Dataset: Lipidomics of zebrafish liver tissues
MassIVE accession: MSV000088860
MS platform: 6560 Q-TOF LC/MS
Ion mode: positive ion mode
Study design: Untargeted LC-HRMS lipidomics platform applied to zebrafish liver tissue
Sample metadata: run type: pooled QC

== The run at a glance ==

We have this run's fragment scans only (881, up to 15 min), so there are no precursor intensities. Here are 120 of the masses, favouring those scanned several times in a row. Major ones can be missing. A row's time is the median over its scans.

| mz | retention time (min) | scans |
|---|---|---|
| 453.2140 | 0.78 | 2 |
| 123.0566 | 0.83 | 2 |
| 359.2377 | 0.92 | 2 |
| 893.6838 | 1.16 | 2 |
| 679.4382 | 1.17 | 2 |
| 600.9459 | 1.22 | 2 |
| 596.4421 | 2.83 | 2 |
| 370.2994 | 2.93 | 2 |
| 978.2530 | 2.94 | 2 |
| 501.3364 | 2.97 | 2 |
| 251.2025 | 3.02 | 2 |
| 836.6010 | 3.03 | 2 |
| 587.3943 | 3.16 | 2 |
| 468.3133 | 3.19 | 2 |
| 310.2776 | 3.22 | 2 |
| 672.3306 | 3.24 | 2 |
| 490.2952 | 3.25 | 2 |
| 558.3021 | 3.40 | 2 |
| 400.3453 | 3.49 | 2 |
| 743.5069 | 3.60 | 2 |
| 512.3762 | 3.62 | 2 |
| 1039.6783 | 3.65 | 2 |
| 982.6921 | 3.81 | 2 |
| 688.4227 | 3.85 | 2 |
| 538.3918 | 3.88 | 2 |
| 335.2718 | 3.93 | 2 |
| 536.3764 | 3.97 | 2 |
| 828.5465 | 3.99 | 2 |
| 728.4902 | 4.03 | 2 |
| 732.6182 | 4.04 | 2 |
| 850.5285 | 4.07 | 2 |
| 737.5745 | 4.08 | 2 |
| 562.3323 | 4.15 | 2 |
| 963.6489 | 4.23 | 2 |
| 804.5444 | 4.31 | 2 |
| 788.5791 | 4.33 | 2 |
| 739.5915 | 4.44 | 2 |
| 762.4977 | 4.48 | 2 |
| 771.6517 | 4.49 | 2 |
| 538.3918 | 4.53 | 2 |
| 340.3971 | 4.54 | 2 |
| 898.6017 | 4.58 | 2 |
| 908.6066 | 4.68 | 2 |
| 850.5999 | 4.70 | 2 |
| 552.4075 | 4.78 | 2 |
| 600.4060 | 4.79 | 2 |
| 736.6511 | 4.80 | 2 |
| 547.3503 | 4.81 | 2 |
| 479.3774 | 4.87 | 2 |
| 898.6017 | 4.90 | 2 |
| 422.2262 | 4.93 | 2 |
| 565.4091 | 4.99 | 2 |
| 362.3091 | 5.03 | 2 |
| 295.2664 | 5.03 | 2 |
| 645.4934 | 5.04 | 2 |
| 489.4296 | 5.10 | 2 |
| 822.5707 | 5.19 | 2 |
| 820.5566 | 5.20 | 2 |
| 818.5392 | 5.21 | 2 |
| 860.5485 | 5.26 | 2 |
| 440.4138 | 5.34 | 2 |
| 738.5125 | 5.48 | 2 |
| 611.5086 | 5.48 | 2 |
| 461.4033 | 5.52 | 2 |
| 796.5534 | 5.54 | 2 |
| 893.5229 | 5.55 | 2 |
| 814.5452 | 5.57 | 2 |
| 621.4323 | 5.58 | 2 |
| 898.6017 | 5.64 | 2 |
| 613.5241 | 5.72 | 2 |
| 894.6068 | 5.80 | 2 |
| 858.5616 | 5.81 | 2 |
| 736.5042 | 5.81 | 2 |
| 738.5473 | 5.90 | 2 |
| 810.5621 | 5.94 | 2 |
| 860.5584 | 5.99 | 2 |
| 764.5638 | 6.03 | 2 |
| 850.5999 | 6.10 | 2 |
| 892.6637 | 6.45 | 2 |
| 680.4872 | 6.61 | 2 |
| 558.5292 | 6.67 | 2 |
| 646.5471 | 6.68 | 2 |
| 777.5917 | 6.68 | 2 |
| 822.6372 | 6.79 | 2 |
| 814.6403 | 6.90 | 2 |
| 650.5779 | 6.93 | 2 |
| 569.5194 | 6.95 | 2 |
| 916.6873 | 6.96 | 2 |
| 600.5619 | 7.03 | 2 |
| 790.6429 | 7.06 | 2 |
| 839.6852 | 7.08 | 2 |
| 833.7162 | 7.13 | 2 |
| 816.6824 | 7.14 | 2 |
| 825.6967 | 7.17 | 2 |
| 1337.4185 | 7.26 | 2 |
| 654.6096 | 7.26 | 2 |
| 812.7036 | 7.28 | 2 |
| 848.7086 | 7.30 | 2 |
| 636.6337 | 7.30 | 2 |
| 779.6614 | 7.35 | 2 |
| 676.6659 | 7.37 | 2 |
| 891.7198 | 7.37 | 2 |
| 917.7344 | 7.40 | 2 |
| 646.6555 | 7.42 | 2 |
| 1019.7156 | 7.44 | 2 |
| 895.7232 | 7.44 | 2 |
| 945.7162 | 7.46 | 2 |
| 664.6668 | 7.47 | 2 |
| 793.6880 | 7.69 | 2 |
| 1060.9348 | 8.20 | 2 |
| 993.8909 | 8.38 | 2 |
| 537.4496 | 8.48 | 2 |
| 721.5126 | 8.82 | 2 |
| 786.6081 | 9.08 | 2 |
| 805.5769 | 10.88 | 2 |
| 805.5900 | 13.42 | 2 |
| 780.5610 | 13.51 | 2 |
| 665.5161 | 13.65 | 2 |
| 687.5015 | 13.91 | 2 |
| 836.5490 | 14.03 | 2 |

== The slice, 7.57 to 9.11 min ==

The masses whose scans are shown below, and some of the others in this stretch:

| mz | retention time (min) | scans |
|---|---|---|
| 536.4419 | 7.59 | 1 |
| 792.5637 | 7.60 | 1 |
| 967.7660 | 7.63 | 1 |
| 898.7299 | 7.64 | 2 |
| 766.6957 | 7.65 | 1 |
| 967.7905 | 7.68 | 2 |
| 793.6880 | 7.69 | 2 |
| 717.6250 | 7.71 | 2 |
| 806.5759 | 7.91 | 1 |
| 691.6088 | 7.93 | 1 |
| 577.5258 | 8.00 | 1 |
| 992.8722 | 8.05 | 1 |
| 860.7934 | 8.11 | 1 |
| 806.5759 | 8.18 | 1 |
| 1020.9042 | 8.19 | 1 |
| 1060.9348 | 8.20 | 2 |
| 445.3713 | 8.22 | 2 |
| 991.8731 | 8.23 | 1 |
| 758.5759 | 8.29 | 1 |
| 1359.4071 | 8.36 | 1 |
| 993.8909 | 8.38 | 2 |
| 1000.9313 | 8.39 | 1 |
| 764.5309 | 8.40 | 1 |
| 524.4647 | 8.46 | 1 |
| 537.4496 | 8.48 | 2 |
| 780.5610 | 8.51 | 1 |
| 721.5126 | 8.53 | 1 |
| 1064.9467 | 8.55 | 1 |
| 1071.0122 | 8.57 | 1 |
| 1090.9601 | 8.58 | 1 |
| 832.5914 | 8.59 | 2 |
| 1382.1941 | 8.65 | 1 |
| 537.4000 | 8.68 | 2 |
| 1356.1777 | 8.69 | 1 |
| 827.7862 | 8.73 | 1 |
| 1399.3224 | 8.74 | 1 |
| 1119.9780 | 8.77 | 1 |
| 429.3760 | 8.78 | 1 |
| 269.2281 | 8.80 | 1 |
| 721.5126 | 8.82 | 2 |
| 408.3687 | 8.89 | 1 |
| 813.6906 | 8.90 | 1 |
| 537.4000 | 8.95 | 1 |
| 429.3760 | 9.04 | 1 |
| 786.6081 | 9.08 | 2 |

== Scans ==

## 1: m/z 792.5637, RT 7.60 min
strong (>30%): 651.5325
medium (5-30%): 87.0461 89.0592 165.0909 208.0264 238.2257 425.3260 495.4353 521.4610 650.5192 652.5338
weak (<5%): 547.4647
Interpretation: PE 40:6, C45H78NO8P, [M+H]+; phosphatidylethanolamine by its class-specific fragments.
Assigned peaks: 521.4610 C36H59NO+•; 425.3260 C25H45O5+; 165.0909 C10H13O2+

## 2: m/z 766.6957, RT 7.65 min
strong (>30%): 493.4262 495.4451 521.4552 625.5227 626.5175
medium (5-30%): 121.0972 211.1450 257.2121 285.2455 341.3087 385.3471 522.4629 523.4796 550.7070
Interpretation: Composition C47H92NO6+; not identified further. Estimated probability 1.00. Class: Glycerolipids.
Assigned peaks: 521.4552 C33H61O4+; 493.4262 C31H57O4+; 385.3471 C27H45O+; 341.3087 C24H39N+•; 257.2121 C15H29O3+

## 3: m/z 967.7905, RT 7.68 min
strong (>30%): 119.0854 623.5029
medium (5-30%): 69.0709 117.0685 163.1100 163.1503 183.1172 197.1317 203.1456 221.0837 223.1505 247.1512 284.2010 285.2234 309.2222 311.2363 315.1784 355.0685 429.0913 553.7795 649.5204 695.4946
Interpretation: Fragments with one fitting formula: 119.0854 C9H11+, 69.0709 C5H9+.

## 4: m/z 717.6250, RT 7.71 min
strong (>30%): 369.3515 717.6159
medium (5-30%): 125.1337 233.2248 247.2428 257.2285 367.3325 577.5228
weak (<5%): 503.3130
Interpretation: Likely formula C49H80O3 ([M+H]+, ion C49H81O3+). A better scan would help confirm this. Estimated probability 0.71.
Assigned peaks: 717.6159 C49H81O3+ (precursor); 369.3515 C27H45+; 247.2428 C18H31+; 233.2248 C17H29+
Possible structures for C49H80O3 [M+H]+ (probability): CCCC=Cc1oc(CCCCCCCCCCC(=O)OC2CCC3(C)C(=CCC4C3CCC3(C)C(C(C)CCCC(C)C)CCC43)C2)c(C)c1C 0.22; CCCCCc1oc(C=CCCCCCCCCC(=O)OC2CCC3(C)C(=CCC4C3CCC3(C)C(C(C)CCCC(C)C)CCC43)C2)c(C)c1C 0.19; something else 0.59

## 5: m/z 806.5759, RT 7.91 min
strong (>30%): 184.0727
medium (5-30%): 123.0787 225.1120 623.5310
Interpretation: Likely formula C46H80NO8P ([M+H]+, ion C46H81NO8P+). Estimated probability 0.89. Class: Glycerophospholipids.
Assigned peaks: 225.1120 C12H17O4+; 184.0727 C5H15NO4P+

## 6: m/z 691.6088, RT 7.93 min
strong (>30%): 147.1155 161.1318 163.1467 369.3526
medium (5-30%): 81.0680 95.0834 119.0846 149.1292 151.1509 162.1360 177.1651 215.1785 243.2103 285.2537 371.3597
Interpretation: [M+H]+ of C47H78O3; a weak lead is CCCc1oc(CCCCCCCCCCC(=O)OC2CCC3(C)C(=CCC4C3CCC3(C)C(C(C)CCCC(C)C)CCC43)C2)c(C)c1C or something close to it.

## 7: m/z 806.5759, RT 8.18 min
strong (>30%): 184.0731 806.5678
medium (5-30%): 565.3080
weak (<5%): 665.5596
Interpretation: Likely formula C46H80NO8P ([M+H]+, ion C46H81NO8P+). Estimated probability 0.85. Class: Glycerophospholipids.
Assigned peaks: 806.5678 C46H81NO8P+ (precursor); 665.5596 C41H78O4P+ (C5H3NO4 lost); 184.0731 C5H15NO4P+

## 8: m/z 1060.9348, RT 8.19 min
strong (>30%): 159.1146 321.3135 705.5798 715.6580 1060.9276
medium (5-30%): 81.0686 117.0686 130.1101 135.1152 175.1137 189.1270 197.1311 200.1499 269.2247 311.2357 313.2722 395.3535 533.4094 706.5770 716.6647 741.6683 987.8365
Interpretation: Best ion formula, uncertain: C69H122NO6+.
Assigned peaks: 1060.9276 C69H122NO6+ (precursor); 987.8365 C65H111O6+ (C4H11N lost); 715.6580 C47H87O4+; 706.5770 C46H76NO4+; 705.5798 C47H77O4+; 395.3535 C25H47O3+; 321.3135 C22H41O+; 313.2722 C19H37O3+; 311.2357 C22H31O+; 269.2247 C20H29+; 197.1311 C15H17+; 189.1270 C13H17O+

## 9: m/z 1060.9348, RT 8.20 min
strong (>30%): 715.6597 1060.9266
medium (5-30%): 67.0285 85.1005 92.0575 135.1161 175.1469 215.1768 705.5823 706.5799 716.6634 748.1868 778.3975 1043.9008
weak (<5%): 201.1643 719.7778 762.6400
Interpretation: Best ion formula, uncertain: C69H122NO6+.
Assigned peaks: 1060.9266 C69H122NO6+ (precursor); 1043.9008 C69H119O6+ (NH3 lost); 762.6400 C50H84NO4+; 715.6597 C47H87O4+; 706.5799 C46H76NO4+; 705.5823 C47H77O4+; 201.1643 C15H21+; 175.1469 C13H19+; 135.1161 C10H15+; 85.1005 C6H13+

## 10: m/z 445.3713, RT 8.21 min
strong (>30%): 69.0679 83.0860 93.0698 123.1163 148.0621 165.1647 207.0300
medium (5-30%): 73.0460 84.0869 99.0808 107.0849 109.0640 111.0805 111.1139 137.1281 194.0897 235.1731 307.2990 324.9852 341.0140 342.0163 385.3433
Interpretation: Composition C29H49O3+; not identified further. Estimated probability 0.93.
Assigned peaks: 307.2990 C21H39O+ (C8H10O2 lost); 165.1647 C12H21+; 123.1163 C9H15+; 111.0805 C7H11O+; 109.0640 C7H9O+; 107.0849 C8H11+; 99.0808 C6H11O+; 93.0698 C7H9+; 83.0860 C6H11+

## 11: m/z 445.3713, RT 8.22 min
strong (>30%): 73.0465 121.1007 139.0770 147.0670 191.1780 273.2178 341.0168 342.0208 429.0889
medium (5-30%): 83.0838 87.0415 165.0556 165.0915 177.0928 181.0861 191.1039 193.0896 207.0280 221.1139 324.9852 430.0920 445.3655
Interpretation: Composition C29H49O3+; not identified further. A better scan would help confirm this.

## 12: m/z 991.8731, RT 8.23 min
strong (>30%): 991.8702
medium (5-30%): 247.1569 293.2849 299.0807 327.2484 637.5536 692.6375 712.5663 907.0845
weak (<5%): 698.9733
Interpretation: Best ion formula, uncertain: C63H116NaO6+. Another ion of the same compound would help confirm this.

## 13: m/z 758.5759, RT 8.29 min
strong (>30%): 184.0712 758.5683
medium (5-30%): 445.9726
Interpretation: Best ion formula, uncertain: C42H81NO8P+. A better scan would help confirm this.

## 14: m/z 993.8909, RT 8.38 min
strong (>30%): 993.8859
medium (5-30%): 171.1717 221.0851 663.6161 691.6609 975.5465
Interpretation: Best ion formula, uncertain: C65H117O6+.

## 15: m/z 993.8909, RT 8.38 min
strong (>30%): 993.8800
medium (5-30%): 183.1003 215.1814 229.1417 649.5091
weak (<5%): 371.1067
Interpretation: Best ion formula, uncertain: C63H118NaO6+.
Assigned peaks: 993.8800 C63H118NaO6+ (precursor); 183.1003 C10H15O3+

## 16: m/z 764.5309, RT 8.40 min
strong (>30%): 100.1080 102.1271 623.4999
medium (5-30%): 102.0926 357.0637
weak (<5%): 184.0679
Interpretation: [M+H]+ of PE 38:6, C43H74NO8P (rule-based lipid annotation).
Assigned peaks: 102.1271 C6H16N+

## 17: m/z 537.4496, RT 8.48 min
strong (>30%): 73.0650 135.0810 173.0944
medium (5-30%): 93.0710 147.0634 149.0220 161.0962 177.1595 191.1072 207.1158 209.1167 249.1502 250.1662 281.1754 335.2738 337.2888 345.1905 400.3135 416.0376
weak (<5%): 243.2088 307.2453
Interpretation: Fragments with one fitting formula: 135.0810 C9H11O+, 73.0650 C4H9O+.

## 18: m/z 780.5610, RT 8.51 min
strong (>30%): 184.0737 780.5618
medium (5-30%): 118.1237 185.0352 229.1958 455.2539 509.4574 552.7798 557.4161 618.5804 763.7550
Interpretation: phosphatidylcholine; PC 36:5; C44H78NO8P; [M+H]+. Sum composition; the individual chains are not resolved.
Assigned peaks: 780.5618 C44H79NO8P+ (precursor); 618.5804 C40H76NO3+ (C4H3O5P lost); 509.4574 C32H61O4+; 455.2539 C24H40O6P+; 229.1958 C17H25+; 185.0352 C8H10O3P+; 184.0737 C5H15NO4P+

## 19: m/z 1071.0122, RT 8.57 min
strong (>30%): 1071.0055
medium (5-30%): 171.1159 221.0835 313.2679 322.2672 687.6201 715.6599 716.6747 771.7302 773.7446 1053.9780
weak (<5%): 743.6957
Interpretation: Composition C69H132NO6+; not identified further. Estimated probability 1.00. Class: Glycerolipids.
Assigned peaks: 1071.0055 C69H132NO6+ (precursor); 1053.9780 C69H129O6+ (NH3 lost); 716.6747 C43H90NO6+; 715.6599 C47H87O4+; 322.2672 C24H34+•; 171.1159 C13H15+

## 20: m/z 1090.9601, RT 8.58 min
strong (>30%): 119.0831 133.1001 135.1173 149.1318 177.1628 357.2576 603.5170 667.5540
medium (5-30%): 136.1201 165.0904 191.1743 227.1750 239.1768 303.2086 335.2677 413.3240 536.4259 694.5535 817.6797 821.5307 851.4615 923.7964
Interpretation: Fragments with one fitting formula: 149.1318 C11H17+, 135.1173 C10H15+.

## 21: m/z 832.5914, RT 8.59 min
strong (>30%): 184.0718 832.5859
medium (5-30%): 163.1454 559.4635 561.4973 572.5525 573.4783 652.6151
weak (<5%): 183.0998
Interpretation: Level 3: PC 40:7 | C48H82NO8P | [M+H]+.
Assigned peaks: 832.5859 C48H83NO8P+ (precursor); 561.4973 C33H70O4P+

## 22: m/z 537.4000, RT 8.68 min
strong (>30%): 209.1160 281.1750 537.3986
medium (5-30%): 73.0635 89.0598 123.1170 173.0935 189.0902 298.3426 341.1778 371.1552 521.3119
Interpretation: Fragments with one fitting formula: 123.1170 C9H15+, 89.0598 C4H9O2+.

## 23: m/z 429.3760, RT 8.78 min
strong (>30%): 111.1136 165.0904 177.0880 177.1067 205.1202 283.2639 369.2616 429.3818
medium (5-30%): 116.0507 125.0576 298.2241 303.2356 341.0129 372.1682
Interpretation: Best ion formula, uncertain: C29H49O2+.

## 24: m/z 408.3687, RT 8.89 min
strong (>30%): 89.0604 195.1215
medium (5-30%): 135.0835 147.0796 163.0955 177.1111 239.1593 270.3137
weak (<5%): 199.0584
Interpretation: Likely formula C22H46O5 ([M+NH4]+, ion C22H50NO5+). Estimated probability 0.80. Class: Organooxygen compounds.
Assigned peaks: 270.3137 C18H40N+ (C4H10O5 lost); 195.1215 C8H19O5+; 163.0955 C7H15O4+
Possible structures for C22H46O5 [M+NH4]+ (probability): 2-[2-[2-(2-tetradecoxyethoxy)ethoxy]ethoxy]ethanol, CCCCCCCCCCCCCCOCCOCCOCCOCCO 0.15; CCCCCCCCCCCCC(C)OCCOCCOCCOCCO (in silico) 0.03; something else 0.82

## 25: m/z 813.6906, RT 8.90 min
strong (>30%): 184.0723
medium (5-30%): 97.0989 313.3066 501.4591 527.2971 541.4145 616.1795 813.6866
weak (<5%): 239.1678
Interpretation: sphingomyelin; SM 42:2;O2; C47H93N2O6P; [M+H]+.
Assigned peaks: 813.6866 C47H94N2O6P+ (precursor); 541.4145 C30H58N2O4P+; 184.0723 C5H15NO4P+

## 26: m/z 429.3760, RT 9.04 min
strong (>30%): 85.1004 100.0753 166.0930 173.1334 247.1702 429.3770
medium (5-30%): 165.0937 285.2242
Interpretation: Fragments with one fitting formula: 173.1334 C13H17+, 85.1004 C6H13+.

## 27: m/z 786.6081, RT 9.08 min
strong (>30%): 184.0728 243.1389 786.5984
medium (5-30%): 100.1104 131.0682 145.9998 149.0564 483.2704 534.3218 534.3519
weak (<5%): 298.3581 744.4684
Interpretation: [M+H]+ of PC 36:2, C44H84NO8P (rule-based lipid annotation).
Assigned peaks: 786.5984 C44H85NO8P+ (precursor); 534.3519 C27H53NO7P+; 534.3218 C26H49NO8P+; 243.1389 C16H19O2+; 184.0728 C5H15NO4P+; 145.9998 C4H5NO3P+

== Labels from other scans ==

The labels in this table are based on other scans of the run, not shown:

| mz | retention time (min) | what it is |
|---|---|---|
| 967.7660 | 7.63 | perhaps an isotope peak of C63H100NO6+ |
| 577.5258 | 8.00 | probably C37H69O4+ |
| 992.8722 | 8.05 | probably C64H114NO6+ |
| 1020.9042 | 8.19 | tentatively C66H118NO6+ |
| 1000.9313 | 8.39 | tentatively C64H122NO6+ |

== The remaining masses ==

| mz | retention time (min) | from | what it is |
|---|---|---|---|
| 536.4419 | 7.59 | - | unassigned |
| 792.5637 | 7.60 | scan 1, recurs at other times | PE 40:6, C45H78NO8P [M+H]+ (perhaps background, or a peak's tail) |
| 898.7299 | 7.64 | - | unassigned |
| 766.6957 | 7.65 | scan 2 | C47H92NO6+ |
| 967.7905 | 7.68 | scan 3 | unassigned |
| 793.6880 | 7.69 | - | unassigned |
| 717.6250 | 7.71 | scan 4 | probably C49H80O3 [M+H]+ |
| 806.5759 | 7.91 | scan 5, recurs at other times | probably C46H80NO8P [M+H]+ (perhaps background, or a peak's tail) |
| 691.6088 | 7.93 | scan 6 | tentatively CCCc1oc(CCCCCCCCCCC(=O)OC2CCC3(C)C(=CCC4C3CCC3(C)C(C(C)CCCC(C)C)CCC43)C2)c(C)c1C or an isomer, C47H78O3 [M+H]+ |
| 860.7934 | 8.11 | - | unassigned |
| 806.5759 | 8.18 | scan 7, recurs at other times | probably C46H80NO8P [M+H]+ (perhaps background, or a peak's tail) |
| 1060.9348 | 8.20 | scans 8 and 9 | tentatively C69H122NO6+ |
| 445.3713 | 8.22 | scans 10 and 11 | C29H49O3+ |
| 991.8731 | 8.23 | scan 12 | tentatively C63H116NaO6+ |
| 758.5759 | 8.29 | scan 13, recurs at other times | tentatively C42H81NO8P+ (perhaps background, or a peak's tail) |
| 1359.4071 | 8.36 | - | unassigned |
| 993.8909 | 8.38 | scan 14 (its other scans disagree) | tentatively C65H117O6+ |
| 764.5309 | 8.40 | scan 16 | PE 38:6, C43H74NO8P [M+H]+ |
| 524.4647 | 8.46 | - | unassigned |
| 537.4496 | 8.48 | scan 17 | unassigned |
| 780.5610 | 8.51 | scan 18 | PC 36:5, C44H78NO8P [M+H]+ |
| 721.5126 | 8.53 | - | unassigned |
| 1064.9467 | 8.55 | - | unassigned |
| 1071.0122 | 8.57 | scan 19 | C69H132NO6+ |
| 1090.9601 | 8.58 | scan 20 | unassigned |
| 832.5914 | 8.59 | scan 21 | PC 40:7, C48H82NO8P [M+H]+ |
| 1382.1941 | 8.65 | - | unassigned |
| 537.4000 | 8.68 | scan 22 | unassigned |
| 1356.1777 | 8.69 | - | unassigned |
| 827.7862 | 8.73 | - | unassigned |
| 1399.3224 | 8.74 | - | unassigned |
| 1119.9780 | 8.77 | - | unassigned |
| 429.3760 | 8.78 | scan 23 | tentatively C29H49O2+ |
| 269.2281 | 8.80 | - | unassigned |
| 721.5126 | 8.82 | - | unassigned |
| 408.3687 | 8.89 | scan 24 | probably C22H46O5 [M+NH4]+ |
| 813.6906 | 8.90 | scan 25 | SM 42:2;O2, C47H93N2O6P [M+H]+ |
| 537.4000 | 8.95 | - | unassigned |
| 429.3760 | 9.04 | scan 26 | unassigned |
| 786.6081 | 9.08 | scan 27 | PC 36:2, C44H84NO8P [M+H]+ |